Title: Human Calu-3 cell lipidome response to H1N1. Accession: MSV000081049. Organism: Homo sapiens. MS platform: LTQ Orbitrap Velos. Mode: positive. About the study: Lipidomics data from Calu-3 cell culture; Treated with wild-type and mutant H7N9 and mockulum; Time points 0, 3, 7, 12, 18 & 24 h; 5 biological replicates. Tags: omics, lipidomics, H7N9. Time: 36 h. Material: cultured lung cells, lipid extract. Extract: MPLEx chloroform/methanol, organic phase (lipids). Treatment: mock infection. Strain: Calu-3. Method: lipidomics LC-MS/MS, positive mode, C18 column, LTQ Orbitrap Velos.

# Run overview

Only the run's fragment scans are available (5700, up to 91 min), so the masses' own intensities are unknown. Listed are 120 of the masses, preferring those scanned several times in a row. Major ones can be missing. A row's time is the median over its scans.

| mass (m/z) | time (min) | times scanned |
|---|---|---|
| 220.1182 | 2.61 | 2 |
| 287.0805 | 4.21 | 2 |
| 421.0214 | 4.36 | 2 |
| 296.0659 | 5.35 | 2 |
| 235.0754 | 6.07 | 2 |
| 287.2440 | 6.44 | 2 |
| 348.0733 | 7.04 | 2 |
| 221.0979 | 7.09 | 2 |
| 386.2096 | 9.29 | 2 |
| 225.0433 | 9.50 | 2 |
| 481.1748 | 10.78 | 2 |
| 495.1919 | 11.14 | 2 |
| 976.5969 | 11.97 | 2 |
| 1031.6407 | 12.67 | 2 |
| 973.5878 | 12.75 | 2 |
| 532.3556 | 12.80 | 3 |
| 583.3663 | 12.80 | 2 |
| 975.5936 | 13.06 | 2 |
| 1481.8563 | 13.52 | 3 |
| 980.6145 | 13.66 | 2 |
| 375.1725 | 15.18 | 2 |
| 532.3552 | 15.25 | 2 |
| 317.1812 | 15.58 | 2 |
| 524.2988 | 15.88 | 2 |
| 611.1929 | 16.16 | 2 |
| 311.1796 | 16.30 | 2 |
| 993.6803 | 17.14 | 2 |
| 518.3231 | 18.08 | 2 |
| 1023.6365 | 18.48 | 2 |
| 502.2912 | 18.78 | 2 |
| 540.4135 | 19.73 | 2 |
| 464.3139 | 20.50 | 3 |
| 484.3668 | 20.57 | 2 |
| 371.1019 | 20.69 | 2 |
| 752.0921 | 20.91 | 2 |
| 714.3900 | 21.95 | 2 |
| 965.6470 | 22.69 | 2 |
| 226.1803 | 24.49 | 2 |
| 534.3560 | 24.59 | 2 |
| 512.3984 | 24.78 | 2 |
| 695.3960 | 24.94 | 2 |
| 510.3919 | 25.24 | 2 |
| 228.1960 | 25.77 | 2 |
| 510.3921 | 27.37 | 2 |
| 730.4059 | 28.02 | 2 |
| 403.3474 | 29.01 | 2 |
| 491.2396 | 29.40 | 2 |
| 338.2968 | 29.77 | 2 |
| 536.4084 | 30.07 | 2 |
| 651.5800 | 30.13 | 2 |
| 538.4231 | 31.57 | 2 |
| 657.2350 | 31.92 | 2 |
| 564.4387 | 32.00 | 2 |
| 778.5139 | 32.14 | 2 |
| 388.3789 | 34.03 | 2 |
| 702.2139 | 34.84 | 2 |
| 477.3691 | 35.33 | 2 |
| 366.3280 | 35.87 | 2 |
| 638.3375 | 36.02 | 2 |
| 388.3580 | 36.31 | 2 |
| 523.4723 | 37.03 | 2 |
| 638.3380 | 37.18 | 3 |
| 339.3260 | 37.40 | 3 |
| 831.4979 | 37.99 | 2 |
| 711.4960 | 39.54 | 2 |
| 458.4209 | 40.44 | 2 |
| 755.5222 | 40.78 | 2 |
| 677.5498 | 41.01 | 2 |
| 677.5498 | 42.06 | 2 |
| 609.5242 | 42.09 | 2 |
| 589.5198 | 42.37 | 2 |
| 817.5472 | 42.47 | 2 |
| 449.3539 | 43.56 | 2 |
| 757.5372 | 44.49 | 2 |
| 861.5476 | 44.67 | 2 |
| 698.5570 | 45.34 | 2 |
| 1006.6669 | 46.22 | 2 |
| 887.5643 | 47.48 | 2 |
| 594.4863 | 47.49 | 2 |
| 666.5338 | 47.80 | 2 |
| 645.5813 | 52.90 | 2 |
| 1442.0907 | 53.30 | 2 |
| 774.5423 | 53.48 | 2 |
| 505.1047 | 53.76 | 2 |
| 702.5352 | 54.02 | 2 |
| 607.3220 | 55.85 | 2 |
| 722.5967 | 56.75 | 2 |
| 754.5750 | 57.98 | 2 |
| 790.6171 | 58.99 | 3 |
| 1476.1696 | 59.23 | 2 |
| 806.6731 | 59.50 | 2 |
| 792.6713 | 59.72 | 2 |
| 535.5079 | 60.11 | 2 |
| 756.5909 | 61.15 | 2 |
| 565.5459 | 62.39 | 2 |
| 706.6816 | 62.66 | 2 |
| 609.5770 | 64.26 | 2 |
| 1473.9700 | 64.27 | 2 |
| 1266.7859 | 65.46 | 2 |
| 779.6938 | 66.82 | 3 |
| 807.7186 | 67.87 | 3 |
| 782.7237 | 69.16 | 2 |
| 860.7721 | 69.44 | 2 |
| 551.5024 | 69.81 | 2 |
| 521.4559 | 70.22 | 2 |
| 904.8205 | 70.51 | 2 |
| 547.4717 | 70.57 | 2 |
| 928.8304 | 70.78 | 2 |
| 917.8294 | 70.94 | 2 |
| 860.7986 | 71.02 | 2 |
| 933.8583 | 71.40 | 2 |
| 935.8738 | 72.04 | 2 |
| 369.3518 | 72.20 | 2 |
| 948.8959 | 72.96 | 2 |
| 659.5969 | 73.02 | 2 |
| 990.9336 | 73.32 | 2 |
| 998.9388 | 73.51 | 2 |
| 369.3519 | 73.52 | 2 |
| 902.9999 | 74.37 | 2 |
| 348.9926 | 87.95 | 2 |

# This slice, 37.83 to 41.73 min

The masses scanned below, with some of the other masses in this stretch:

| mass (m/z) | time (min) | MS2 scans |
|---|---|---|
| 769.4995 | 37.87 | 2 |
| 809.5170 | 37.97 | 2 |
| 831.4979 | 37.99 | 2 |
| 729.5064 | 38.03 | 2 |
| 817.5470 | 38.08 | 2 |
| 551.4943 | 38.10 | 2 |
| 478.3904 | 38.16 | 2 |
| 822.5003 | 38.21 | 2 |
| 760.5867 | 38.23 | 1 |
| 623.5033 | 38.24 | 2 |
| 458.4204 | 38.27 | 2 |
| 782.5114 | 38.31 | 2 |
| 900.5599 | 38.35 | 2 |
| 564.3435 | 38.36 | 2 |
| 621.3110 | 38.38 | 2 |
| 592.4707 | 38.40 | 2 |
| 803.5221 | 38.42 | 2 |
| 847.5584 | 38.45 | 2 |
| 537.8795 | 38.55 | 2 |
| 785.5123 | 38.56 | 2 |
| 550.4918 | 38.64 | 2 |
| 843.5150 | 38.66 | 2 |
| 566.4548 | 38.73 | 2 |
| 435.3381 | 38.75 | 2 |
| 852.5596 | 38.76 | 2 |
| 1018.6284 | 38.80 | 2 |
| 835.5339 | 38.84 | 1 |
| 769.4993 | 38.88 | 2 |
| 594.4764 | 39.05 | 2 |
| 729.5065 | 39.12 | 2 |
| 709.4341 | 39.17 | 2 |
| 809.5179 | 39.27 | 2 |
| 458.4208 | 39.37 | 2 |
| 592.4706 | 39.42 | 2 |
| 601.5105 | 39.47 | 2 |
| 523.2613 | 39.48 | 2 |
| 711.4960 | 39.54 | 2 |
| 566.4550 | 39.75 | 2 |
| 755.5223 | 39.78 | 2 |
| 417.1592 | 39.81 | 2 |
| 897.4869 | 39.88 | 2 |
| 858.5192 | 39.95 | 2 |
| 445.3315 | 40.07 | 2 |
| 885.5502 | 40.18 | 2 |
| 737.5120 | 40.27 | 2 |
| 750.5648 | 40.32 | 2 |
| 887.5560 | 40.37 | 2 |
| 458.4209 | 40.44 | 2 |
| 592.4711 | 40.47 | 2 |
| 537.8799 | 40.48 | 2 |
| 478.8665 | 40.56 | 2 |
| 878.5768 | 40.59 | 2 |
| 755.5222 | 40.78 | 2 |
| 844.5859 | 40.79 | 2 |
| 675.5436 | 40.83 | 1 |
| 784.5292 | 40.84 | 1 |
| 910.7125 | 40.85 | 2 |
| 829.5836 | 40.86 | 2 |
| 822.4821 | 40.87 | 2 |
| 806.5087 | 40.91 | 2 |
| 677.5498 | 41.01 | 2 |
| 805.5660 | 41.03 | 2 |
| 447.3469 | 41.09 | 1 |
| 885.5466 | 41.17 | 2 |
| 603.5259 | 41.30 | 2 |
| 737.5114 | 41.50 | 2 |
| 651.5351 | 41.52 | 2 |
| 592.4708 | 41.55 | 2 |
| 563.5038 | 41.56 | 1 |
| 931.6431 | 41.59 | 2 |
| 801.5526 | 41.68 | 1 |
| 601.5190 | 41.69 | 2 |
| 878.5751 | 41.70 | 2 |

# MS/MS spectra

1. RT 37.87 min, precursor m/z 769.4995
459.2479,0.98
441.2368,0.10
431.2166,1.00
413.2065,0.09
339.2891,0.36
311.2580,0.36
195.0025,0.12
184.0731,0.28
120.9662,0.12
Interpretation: Tentative composition C40H75NaO10P+. (p = 0.69).
Peak formulas, by exact mass:
  195.0025 C3H9NaO6P+
  311.2580 C19H35O3+
  339.2891 C21H39O3+
  413.2065 C19H35NaO6P+
  431.2166 C19H37NaO7P+
  441.2368 C21H39NaO6P+
  459.2479 C21H41NaO7P+

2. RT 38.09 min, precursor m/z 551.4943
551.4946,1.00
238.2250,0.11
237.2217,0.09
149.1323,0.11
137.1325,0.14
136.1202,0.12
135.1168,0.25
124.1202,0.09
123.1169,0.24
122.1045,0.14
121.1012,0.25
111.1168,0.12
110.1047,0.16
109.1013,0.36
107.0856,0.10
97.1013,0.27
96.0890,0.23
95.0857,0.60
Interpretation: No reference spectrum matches. Candidate ion formulas, none certain: C37H63N2O+, score 0.10. Low-mass fragments fit 149.1323 C11H17+, 137.1325 C10H17+, 135.1168 C10H15+, 123.1169 C9H15+, 121.1012 C9H13+, 111.1168 C8H15+, 109.1013 C8H13+, 107.0856 C8H11+, 97.1013 C7H13+, 95.0857 C7H11+.

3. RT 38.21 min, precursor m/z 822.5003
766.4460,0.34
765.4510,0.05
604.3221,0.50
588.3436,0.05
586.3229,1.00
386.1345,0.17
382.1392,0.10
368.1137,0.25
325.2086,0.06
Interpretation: C48H69N3NaO7+; most likely C48H69N3O7 as [M+Na]+. No structure assigned. This scan alone may not settle the call. (p = 0.83).
Peak formulas, by exact mass:
  325.2086 C15H30N2NaO4+
  368.1137 C20H18NO6+
  586.3229 C33H45N3NaO5+
  604.3221 C34H47NNaO7+
Candidates for C48H69N3O7 [M+Na]+, with the chance of each:
  CC(C)(C)c1cc(Cn2c(=O)n(Cc3cc(C(C)(C)C)c(O)c(C(C)(C)C)c3)c(=O)n(Cc3cc(C(C)(C)C)c(O)c(C(C)(C)CO)c3)c2=O)cc(C(C)(C)C)c1O (in silico): 0.05
  CC(C)(C)c1cc(Cn2c(=O)n(Cc3cc(C(C)(C)C)c(O)c(C(C)(C)C)c3)c(=O)n(C(O)c3cc(C(C)(C)C)c(O)c(C(C)(C)C)c3)c2=O)cc(C(C)(C)C)c1O (in silico): 0.03
  CC(C)(C)c1cc(Cn2c(=O)n(Cc3cc(C(C)(C)C)c(O)c(C(C)(C)C)c3)c(=O)n(Cc3cc(C(C)(C)C)c(O)c(C(C)(C)C)c3O)c2=O)cc(C(C)(C)C)c1O (in silico): 0.03
  other: 0.89

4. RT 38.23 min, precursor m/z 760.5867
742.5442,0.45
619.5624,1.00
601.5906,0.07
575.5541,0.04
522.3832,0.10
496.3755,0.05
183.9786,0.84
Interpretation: [M+H]+ of PE 37:1, C42H82NO8P (rule-based lipid annotation).
Peak formulas, by exact mass:
  496.3755 C25H55NO6P+
  575.5541 C35H76O3P+
  601.5906 C41H77O2+

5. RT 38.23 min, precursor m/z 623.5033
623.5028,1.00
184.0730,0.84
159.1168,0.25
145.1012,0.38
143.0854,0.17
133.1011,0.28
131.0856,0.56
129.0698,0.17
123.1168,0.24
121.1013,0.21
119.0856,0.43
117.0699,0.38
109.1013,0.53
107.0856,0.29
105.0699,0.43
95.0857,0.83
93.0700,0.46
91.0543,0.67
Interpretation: Level 4: C41H67O4+.
Peak formulas, by exact mass:
  91.0543 C7H7+
  93.0700 C7H9+
  95.0857 C7H11+
  105.0699 C8H9+
  107.0856 C8H11+
  109.1013 C8H13+
  117.0699 C9H9+
  119.0856 C9H11+
  121.1013 C9H13+
  123.1168 C9H15+
  129.0698 C10H9+
  131.0856 C10H11+
  133.1011 C10H13+
  143.0854 C11H11+
  145.1012 C11H13+
  159.1168 C12H15+
  623.5028 precursor

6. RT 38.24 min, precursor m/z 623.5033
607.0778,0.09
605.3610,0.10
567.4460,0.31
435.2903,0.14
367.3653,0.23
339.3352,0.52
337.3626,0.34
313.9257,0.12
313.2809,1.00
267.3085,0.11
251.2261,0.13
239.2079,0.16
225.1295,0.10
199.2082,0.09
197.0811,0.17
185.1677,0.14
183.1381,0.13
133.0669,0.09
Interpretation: The ion is C41H67O4+. This scan alone may not settle the call.

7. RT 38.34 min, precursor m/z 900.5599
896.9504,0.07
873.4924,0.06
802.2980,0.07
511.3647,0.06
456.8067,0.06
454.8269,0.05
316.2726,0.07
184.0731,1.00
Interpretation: Tentative composition C47H83NO13P+. (p = 0.68).
Peak formulas, by exact mass:
  184.0731 C5H15NO4P+
  511.3647 C29H51O7+

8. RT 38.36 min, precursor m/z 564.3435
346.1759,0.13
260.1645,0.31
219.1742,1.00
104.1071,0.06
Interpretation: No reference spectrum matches. Candidate ion formulas, none certain: C31H51NO6P+, score 0.41. Low-mass fragments fit 104.1071 C5H14NO+.

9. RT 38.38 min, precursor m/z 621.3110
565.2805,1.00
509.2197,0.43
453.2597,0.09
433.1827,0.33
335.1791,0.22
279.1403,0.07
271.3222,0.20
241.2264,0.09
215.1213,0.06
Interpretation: The ion is C33H51O7P2+. This scan alone may not settle the call.

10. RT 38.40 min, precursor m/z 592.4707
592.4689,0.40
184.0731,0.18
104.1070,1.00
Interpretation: C32H67NO6P+; most likely C32H66NO6P as [M+H]+. No structure assigned. (p = 0.98).
Peak formulas, by exact mass:
  104.1070 C5H14NO+
  184.0731 C5H15NO4P+
  592.4689 precursor

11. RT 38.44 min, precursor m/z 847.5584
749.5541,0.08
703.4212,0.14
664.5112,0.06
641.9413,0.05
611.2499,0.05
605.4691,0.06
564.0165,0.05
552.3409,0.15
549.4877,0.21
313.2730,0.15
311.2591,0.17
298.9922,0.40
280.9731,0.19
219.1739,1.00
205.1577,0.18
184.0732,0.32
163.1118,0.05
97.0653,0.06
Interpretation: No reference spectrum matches. No confident formula. Low-mass fragments fit 163.1118 C11H15O+, 97.0653 C6H9O+.

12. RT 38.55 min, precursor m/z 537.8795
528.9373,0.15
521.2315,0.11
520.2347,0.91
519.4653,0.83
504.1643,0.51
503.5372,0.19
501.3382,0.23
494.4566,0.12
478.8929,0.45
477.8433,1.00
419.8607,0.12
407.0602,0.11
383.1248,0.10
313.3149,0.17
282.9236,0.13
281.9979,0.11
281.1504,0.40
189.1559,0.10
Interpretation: Reads as inorganic or metal-containing ion. This scan alone may not settle the call. (p = 0.78)

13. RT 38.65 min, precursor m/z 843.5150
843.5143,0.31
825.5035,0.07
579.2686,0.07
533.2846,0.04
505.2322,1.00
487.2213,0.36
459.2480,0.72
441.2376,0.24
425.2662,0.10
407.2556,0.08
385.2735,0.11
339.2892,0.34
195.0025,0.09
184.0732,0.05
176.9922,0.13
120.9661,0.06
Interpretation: C46H77NaO10P+; most likely C46H77O10P as [M+Na]+. No structure assigned. (p = 0.95). Likely class: Glycerophospholipids.
Peak formulas, by exact mass:
  176.9922 C3H7NaO5P+
  195.0025 C3H9NaO6P+
  339.2892 C21H39O3+
  385.2735 C25H37O3+
  441.2376 C21H39NaO6P+
  459.2480 C21H41NaO7P+
  487.2213 C25H37NaO6P+
  505.2322 C25H39NaO7P+
  579.2686 C28H45NaO9P+
  825.5035 C46H75NaO9P+ loss of H2O
  843.5143 precursor

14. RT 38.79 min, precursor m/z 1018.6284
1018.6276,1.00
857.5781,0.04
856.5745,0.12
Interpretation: C50H93NNaO18+; most likely C50H93NO18 as [M+Na]+. No structure assigned. (p = 0.91). Likely class: Sphingolipids.
Peak formulas, by exact mass:
  856.5745 C44H83NNaO13+
  1018.6276 precursor
Candidates for C50H93NO18 [M+Na]+, with the chance of each:
  CCCCCCCCCCCCCC=CC(O)C(COC1OC(CO)C(OC2OC(CO)C(OC3OC(CO)C(O)C(O)C3O)C(O)C2O)C(O)C1O)NC(=O)CCCCCCCCCCCCC: 0.25
  iGb3Cer d18:1/14:0, CCCCCCCCCCCCCC=CC(O)C(COC1OC(CO)C(OC2OC(CO)C(O)C(OC3OC(CO)C(O)C(O)C3O)C2O)C(O)C1O)NC(=O)CCCCCCCCCCCCC: 0.09
  CCCCCCCCCCCCC=CC(O)C(COC1OC(CO)C(OC2OC(CO)C(OC3OC(CO)C(O)C(O)C3O)C(O)C2O)C(O)C1O)NC(=O)CCCCCCCCCCCCCC: 0.04
  CCCCCCCCCCCC=CC(O)C(COC1OC(CO)C(OC2OC(CO)C(OC3OC(CO)C(O)C(O)C3O)C(O)C2O)C(O)C1O)NC(=O)CCCCCCCCCCCCCCC: 0.04
  CCCCCCCCCCCCCCCC=CC(O)C(COC1OC(CO)C(OC2OC(CO)C(OC3OC(CO)C(O)C(O)C3O)C(O)C2O)C(O)C1O)NC(=O)CCCCCCCCCCC: 0.03
  other: 0.55

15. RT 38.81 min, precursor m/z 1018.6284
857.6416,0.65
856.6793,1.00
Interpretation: Tentative composition C50H93NNaO18+. This scan alone may not settle the call.

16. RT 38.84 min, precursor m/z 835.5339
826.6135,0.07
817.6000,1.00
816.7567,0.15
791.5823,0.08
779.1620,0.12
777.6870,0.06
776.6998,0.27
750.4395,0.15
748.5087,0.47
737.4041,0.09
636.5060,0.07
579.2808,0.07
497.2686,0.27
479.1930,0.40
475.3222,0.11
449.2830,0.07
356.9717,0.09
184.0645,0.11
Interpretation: The ion is C43H80O13P+. Another ion of the same compound would help confirm this.

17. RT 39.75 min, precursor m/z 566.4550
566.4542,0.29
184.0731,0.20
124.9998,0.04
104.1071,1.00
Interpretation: The ion is C30H65NO6P+. (p = 1.00).
Peak formulas, by exact mass:
  104.1071 C5H14NO+
  124.9998 C2H6O4P+
  184.0731 C5H15NO4P+
  566.4542 precursor

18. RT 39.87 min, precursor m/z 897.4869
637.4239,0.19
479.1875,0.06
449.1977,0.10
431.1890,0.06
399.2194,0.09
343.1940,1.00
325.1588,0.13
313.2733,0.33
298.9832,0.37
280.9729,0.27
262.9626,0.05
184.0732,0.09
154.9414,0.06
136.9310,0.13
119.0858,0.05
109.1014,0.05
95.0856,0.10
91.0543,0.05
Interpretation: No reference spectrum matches. No confident formula. Low-mass fragments fit 95.0856 C7H11+, 91.0543 C7H7+.

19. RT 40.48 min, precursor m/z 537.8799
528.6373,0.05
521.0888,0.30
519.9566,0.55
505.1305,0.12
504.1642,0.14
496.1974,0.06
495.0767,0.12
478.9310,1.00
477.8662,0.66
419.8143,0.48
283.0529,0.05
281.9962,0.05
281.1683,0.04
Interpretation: Reads as inorganic or metal-containing ion. This scan alone may not settle the call. (p = 0.78)

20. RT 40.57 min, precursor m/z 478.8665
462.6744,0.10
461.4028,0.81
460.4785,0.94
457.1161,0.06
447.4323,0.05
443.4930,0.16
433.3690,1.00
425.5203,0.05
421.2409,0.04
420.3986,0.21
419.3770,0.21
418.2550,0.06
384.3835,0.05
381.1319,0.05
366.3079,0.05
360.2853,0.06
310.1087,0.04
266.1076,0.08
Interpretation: Reads as inorganic or metal-containing ion. This scan alone may not settle the call. (p = 0.78)

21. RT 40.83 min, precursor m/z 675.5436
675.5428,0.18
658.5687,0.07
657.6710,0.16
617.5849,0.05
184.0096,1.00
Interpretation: Tentative composition C37H76N2O6P+. This scan alone may not settle the call.

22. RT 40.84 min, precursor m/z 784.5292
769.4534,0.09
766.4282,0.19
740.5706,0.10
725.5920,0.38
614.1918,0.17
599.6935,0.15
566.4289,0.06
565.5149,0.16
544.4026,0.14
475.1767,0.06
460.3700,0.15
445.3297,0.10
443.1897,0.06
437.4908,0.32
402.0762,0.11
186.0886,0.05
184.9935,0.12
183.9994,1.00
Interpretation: Tentative composition C48H70N3O6+. Another ion of the same compound would help confirm this.

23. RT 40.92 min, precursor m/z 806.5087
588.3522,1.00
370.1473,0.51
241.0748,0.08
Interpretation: C48H69N3NaO6+; most likely C48H69N3O6 as [M+Na]+. No structure assigned. This scan alone may not settle the call. (p = 0.75).
Peak formulas, by exact mass:
  370.1473 C27H18N2+•
  588.3522 C34H49N2NaO5+•

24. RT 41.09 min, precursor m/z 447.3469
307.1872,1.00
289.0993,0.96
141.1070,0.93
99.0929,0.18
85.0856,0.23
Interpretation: C28H47O4+; most likely C28H46O4 as [M+H]+. No structure assigned. Much of the strong signal is not assigned to this ion.

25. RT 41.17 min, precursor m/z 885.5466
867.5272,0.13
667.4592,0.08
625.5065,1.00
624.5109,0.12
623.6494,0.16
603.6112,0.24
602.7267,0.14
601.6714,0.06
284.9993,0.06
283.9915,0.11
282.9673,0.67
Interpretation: Tentatively the lipid PI 36:2 (C45H83O13P, [M+Na]+).

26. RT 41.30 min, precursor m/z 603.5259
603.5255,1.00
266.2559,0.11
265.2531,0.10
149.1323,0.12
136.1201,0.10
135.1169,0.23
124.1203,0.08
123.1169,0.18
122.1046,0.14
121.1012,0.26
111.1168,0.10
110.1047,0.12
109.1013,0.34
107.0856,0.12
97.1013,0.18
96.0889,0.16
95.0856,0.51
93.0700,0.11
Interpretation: Tentative composition C39H69O4+.

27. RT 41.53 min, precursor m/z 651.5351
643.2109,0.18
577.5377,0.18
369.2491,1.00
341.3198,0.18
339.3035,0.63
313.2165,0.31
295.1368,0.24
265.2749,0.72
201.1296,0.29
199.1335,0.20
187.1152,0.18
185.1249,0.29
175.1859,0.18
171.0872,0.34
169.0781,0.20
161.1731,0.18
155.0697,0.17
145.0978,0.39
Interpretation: Tentative composition C43H71O4+. This scan alone may not settle the call.

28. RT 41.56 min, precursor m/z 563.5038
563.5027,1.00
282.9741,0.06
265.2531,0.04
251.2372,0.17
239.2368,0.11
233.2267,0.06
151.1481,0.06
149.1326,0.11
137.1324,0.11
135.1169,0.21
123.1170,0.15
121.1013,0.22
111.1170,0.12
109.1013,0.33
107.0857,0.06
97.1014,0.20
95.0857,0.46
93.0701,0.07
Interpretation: Tentative composition C36H67O4+.
Peak formulas, by exact mass:
  93.0701 C7H9+
  95.0857 C7H11+
  97.1014 C7H13+
  107.0857 C8H11+
  109.1013 C8H13+
  111.1170 C8H15+
  121.1013 C9H13+
  123.1170 C9H15+
  135.1169 C10H15+
  137.1324 C10H17+
  149.1326 C11H17+
  151.1481 C11H19+
  233.2267 C17H29+
  239.2368 C16H31O+
  251.2372 C17H31O+
  265.2531 C18H33O+
  563.5027 precursor

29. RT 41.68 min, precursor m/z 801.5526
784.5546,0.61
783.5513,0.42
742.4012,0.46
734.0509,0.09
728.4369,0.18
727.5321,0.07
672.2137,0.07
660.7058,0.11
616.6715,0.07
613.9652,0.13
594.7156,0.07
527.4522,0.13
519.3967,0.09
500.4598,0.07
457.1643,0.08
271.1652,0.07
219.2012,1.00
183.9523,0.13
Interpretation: Tentative composition C48H73N4O6+. Another ion of the same compound would help confirm this. Much of the strong signal is not assigned to this ion.

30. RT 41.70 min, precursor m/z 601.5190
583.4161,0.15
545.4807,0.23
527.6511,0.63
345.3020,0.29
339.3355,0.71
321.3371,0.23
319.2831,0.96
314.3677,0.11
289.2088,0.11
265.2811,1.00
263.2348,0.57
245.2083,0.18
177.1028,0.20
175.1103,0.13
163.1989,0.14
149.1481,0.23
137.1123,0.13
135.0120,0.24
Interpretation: Tentative composition C39H69O4+.

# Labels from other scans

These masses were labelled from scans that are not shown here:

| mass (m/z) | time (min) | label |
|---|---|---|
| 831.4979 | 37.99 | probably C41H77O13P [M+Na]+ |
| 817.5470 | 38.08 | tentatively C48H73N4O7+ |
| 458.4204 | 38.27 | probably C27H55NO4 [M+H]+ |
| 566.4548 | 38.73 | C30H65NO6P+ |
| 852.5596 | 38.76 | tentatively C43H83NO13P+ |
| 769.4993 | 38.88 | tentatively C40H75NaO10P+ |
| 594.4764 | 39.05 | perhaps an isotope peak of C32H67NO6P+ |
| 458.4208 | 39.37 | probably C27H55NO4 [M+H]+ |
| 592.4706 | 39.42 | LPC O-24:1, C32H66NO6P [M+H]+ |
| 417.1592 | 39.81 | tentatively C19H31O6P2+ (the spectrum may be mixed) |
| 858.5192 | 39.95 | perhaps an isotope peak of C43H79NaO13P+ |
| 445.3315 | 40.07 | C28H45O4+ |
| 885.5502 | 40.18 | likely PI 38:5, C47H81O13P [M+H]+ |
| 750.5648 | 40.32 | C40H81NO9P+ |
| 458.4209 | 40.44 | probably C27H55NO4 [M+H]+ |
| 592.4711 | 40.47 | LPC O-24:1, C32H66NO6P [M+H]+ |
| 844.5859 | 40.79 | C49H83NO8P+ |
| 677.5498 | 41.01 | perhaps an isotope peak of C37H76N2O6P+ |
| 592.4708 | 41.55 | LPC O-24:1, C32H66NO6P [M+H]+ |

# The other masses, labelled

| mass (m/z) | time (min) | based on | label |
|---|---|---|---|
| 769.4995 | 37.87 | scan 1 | tentatively C40H75NaO10P+ |
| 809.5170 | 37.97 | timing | probably [M+H]+ of the molecule that gives 831.4979 (C41H77O13P) |
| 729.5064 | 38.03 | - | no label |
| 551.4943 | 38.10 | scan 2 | no label |
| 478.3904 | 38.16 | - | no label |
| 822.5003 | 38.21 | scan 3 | probably C48H69N3O7 [M+Na]+ |
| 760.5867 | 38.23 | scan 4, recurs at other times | PE 37:1, C42H82NO8P [M+H]+ (perhaps background, or a peak's tail) |
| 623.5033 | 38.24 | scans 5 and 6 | C41H67O4+ |
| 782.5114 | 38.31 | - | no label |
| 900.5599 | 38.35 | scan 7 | tentatively C47H83NO13P+ |
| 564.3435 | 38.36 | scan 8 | no label |
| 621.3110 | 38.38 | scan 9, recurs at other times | probably C33H51O7P2+ (perhaps background, or a peak's tail) |
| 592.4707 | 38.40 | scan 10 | probably C32H66NO6P [M+H]+ |
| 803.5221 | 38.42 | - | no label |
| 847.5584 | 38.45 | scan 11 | no label |
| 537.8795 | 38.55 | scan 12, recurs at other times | probably an inorganic or metal-containing ion (perhaps background, or a peak's tail) |
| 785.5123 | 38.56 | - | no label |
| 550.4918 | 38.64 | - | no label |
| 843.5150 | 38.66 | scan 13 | probably C46H77O10P [M+Na]+ |
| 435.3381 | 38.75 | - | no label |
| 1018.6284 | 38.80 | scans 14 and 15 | probably C50H93NO18 [M+Na]+ |
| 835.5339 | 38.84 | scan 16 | probably C43H80O13P+ |
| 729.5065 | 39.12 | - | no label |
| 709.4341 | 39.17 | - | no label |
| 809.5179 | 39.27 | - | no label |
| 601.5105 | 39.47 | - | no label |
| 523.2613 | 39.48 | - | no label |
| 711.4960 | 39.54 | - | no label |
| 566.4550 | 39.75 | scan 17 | C30H65NO6P+ |
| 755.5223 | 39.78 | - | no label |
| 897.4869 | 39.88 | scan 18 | no label |
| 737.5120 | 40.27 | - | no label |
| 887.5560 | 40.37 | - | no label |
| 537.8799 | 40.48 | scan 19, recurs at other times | probably an inorganic or metal-containing ion (perhaps background, or a peak's tail) |
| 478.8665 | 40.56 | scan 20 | probably an inorganic or metal-containing ion |
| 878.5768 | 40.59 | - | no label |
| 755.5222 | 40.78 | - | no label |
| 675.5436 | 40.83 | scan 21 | tentatively C37H76N2O6P+ |
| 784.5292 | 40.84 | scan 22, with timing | probably [M+H]+ of the molecule that gives 806.5087 (C48H69N3O6) |
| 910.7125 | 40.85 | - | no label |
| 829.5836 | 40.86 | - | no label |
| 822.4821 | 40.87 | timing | probably [M+K]+ of the molecule that gives 806.5087 (C48H69N3O6) |
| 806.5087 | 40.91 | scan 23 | probably C48H69N3O6 [M+Na]+ |
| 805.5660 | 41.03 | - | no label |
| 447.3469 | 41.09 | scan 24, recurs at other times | probably C28H46O4 [M+H]+ (the spectrum may be mixed) (perhaps background, or a peak's tail) |
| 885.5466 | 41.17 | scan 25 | tentatively PI 36:2, C45H83O13P [M+Na]+ |
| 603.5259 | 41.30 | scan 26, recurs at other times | perhaps an isotope peak of C39H69O4+ (perhaps background, or a peak's tail) |
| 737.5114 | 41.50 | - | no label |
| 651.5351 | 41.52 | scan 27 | tentatively C43H71O4+ |
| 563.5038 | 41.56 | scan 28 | tentatively C36H67O4+ |
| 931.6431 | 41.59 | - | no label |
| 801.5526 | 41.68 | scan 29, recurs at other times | tentatively C48H73N4O6+ (the spectrum may be mixed) (perhaps background, or a peak's tail) |
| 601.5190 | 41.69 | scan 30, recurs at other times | tentatively C39H69O4+ (perhaps background, or a peak's tail) |
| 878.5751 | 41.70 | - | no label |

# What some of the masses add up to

- At 37.99 min, 2 masses probably come from one molecule, C41H77O13P: 831.4979 [M+Na]+ and 809.5170 [M+H]+.
- At 40.91 min, 3 masses probably come from one molecule, C48H69N3O6: 806.5087 [M+Na]+, 784.5292 [M+H]+ and 822.4821 [M+K]+.